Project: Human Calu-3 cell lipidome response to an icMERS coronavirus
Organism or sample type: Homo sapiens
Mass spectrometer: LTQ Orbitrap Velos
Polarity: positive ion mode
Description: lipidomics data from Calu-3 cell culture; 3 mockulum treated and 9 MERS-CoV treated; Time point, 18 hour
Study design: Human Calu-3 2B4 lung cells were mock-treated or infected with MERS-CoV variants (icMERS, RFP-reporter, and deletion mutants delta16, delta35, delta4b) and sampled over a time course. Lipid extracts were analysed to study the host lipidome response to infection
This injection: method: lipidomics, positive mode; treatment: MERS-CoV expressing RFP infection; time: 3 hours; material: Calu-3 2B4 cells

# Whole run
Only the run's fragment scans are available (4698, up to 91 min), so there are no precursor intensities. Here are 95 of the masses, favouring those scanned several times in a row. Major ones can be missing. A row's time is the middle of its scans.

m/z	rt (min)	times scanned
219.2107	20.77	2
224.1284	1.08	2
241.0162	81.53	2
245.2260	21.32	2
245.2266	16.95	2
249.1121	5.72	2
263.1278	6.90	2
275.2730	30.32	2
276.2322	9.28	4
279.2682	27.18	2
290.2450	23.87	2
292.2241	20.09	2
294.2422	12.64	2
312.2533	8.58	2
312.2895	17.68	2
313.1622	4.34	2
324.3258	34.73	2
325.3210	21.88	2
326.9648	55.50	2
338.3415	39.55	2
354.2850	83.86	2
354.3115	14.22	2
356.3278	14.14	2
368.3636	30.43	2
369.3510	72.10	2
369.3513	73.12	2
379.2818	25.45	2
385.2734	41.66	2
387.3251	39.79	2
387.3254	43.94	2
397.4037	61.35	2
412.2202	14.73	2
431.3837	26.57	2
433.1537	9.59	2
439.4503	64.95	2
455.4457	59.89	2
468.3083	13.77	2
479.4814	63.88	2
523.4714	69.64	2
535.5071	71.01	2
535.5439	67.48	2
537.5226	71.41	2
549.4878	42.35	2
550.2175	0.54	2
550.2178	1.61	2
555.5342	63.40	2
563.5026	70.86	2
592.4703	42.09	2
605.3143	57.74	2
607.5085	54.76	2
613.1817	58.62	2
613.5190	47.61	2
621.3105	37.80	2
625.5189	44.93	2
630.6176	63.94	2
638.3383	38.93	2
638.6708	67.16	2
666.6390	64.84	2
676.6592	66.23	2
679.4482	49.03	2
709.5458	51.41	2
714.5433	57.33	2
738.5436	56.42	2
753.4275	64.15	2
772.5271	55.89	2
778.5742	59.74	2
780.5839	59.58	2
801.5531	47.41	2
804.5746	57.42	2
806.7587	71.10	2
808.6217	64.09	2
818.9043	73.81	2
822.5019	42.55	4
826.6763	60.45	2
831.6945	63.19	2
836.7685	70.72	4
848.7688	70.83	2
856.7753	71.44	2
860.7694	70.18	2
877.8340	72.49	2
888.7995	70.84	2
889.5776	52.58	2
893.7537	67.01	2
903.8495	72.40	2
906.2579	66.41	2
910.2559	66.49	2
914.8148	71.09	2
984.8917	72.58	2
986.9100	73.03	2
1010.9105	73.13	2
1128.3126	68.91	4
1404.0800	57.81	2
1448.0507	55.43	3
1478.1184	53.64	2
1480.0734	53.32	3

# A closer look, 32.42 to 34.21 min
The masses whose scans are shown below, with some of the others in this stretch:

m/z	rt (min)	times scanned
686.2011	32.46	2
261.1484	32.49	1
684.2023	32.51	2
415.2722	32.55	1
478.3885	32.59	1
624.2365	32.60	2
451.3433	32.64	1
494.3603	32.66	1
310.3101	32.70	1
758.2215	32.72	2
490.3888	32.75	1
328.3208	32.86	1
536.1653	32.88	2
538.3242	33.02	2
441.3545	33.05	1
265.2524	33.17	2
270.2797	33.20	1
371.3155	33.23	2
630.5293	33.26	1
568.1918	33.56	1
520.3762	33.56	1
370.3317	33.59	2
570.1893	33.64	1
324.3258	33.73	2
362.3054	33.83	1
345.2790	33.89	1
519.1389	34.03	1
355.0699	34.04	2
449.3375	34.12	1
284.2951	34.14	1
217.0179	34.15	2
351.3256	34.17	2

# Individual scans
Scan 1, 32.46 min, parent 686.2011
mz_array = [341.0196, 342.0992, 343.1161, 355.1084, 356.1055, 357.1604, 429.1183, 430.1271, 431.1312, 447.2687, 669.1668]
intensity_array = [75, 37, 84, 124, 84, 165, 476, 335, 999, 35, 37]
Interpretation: Reads as siloxane background ion. A better scan would help confirm this. Confidence 0.93.

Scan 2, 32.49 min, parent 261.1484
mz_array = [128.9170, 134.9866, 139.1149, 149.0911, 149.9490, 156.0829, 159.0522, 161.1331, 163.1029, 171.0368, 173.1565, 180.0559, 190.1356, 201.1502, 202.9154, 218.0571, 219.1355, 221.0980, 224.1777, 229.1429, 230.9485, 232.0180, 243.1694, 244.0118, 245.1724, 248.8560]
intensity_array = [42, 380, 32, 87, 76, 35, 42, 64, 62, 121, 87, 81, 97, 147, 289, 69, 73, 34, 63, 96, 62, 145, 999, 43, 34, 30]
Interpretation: Tentative composition C16H21O3+. A better scan would help confirm this. Some main peaks are unassigned, so the spectrum may be mixed.

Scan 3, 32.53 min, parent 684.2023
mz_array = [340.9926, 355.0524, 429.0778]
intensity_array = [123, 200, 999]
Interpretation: Reads as siloxane background ion. A better scan would help confirm this. Confidence 0.93.

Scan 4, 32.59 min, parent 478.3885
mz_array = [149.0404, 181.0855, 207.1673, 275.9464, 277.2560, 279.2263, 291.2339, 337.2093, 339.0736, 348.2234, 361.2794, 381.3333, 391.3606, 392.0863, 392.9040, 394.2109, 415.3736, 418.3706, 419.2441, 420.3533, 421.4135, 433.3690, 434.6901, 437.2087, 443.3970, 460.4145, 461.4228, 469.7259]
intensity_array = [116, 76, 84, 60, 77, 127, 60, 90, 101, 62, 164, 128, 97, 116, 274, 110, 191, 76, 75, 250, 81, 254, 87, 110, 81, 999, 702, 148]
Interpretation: Tentative composition C29H52NO4+. Some main peaks are unassigned, so the spectrum may be mixed.

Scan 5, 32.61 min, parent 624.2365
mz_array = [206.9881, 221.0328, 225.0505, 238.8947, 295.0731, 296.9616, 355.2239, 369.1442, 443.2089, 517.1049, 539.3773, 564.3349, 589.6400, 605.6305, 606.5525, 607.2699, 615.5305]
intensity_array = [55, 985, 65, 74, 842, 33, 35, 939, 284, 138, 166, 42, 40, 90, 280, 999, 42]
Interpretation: Reads as siloxane background ion. A better scan would help confirm this. Confidence 0.93.

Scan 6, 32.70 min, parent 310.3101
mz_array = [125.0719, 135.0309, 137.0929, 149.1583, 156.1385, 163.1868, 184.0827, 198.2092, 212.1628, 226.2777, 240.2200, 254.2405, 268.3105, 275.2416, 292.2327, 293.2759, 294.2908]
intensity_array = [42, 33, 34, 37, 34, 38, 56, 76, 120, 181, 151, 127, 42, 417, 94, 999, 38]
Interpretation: Tentative composition C20H40NO+. Some main peaks are unassigned, so the spectrum may be mixed.

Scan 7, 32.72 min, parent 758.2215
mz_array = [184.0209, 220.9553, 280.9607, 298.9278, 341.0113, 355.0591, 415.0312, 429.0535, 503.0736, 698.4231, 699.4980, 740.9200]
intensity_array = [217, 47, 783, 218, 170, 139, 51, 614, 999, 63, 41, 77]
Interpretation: Reads as siloxane background ion. A better scan would help confirm this. Confidence 0.93.

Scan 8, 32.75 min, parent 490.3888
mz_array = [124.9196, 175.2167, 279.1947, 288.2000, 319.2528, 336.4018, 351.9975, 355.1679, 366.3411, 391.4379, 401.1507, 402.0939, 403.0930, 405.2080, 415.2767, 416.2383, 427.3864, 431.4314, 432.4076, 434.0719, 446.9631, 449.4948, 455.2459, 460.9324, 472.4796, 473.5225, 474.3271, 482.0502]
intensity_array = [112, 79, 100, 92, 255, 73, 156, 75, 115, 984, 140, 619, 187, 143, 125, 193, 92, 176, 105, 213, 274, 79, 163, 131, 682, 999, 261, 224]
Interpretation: Tentative composition C30H52NO4+. Some main peaks are unassigned, so the spectrum may be mixed.

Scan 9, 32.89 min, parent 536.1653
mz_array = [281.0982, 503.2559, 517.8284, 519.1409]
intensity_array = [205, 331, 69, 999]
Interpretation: Reads as siloxane background ion. A better scan would help confirm this. Confidence 0.93.

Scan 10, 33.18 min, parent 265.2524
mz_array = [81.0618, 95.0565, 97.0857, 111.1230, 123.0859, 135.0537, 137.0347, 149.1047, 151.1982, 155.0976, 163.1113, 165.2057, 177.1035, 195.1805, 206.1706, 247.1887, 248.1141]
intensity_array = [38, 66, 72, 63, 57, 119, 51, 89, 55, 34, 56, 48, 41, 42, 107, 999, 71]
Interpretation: Composition C18H33O+; not identified further. A better scan would help confirm this. Some main peaks are unassigned, so the spectrum may be mixed.

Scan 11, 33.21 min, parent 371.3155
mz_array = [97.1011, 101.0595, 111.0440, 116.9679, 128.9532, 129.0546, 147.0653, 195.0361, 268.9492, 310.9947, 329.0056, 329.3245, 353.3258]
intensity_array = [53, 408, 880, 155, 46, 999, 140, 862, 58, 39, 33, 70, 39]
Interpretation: [M+H]+ of C22H42O4, probably Di(2-ethylhexyl) adipate, CCCCC(CC)COC(=O)CCCCC(=O)OCC(CC)CCCC. Confidence 0.79. Likely class: Fatty Acyls.
Candidates for C22H42O4 [M+H]+, with the chance of each:
  Di(2-ethylhexyl) adipate, CCCCC(CC)COC(=O)CCCCC(=O)OCC(CC)CCCC (0.79)
  Dioctyl adipate, CCCCCCCCOC(=O)CCCCC(=O)OCCCCCCCC (0.05)
  something else (0.16)
Annotated peaks:
  147.0653: C6H11O4+
  129.0546: C6H9O3+
  111.0440: C6H7O2+
  101.0595: C5H9O2+
  97.1011: C7H13+

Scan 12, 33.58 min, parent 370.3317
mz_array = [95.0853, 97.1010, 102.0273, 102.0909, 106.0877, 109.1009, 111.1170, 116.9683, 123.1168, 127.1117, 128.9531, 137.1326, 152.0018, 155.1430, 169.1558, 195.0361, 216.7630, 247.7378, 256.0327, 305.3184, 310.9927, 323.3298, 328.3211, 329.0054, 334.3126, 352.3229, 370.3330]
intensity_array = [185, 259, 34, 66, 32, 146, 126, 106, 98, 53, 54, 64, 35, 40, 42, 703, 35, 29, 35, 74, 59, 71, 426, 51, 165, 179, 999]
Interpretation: Ion C22H44NO3+, likely [M+H]+ of C22H43NO3; structure open.

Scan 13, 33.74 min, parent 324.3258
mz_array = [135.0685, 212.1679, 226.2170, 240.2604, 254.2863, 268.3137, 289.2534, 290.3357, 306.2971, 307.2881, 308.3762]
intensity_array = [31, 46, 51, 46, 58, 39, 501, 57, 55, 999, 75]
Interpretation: Tentative composition C21H42NO+.

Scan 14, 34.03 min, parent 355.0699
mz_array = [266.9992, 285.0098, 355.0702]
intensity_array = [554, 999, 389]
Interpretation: Reads as siloxane background ion. Confidence 0.95.

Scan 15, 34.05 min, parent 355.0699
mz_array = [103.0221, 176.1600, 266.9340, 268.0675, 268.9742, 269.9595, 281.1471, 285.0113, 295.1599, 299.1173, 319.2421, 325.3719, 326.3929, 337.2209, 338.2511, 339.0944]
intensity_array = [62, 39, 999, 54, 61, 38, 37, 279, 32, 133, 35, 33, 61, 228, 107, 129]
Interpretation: Reads as siloxane background ion. A better scan would help confirm this. Confidence 0.93.

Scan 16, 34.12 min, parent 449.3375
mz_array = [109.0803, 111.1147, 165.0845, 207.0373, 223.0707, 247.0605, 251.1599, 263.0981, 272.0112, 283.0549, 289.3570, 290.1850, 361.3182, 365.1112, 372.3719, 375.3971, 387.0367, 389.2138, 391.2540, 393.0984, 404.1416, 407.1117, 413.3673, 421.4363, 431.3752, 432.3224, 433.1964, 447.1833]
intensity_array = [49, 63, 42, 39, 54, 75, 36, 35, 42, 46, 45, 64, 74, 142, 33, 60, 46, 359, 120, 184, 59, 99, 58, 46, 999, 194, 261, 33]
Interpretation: Tentative composition C26H45N2O4+. A better scan would help confirm this. Some main peaks are unassigned, so the spectrum may be mixed.

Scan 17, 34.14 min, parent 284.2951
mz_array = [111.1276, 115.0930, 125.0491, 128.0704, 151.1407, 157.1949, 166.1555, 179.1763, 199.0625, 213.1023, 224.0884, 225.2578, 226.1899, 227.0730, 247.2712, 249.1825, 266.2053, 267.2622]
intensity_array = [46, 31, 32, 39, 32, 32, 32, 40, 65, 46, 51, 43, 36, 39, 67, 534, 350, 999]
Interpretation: Tentative composition C18H38NO+. Some main peaks are unassigned, so the spectrum may be mixed.

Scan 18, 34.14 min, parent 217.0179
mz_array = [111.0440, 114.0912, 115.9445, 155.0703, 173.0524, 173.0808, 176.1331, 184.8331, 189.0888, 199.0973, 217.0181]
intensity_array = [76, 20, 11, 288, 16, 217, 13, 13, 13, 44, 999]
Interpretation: Low-mass fragments fit 111.0440 C6H7O2+.

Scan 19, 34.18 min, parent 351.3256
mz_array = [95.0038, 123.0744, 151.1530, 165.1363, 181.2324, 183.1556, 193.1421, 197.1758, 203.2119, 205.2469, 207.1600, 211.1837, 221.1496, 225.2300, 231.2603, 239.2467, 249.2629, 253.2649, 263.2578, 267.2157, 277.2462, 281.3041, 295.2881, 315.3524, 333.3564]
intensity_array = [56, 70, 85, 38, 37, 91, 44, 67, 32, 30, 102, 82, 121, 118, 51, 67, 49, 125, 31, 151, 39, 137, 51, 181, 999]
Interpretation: Composition C23H43O2+; not identified further. A better scan would help confirm this. Some main peaks are unassigned, so the spectrum may be mixed.

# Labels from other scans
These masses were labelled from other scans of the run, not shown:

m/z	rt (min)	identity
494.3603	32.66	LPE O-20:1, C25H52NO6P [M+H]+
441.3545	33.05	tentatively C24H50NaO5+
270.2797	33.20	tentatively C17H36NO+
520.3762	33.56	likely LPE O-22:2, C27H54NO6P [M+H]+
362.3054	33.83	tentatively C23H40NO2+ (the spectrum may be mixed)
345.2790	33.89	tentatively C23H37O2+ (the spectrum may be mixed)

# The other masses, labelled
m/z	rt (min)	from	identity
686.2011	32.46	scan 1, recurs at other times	probably a siloxane background ion (perhaps background, or a peak's tail)
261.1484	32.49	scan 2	tentatively C16H21O3+ (the spectrum may be mixed)
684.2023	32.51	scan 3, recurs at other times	probably a siloxane background ion (perhaps background, or a peak's tail)
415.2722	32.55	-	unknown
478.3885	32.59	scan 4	tentatively C29H52NO4+ (the spectrum may be mixed)
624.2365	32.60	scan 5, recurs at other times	probably a siloxane background ion (perhaps background, or a peak's tail)
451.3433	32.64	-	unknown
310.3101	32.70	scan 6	tentatively C20H40NO+ (the spectrum may be mixed)
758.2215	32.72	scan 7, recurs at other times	probably a siloxane background ion (perhaps background, or a peak's tail)
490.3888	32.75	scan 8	tentatively C30H52NO4+ (the spectrum may be mixed)
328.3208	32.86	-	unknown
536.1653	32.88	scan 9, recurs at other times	probably a siloxane background ion (perhaps background, or a peak's tail)
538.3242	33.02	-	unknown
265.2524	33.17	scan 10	probably C18H33O+ (the spectrum may be mixed)
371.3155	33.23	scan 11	likely Di(2-ethylhexyl) adipate, C22H42O4 [M+H]+, usually a lab contaminant
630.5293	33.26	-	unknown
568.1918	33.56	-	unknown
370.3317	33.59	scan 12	probably C22H43NO3 [M+H]+
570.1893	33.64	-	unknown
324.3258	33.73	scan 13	tentatively C21H42NO+
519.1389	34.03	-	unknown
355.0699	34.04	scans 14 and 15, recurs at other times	probably a siloxane background ion (perhaps background, or a peak's tail)
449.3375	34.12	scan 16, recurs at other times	tentatively C26H45N2O4+ (the spectrum may be mixed) (perhaps background, or a peak's tail)
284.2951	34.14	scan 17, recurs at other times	tentatively C18H38NO+ (the spectrum may be mixed) (perhaps background, or a peak's tail)
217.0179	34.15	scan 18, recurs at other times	unknown (perhaps background, or a peak's tail)
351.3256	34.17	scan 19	probably C23H43O2+ (the spectrum may be mixed)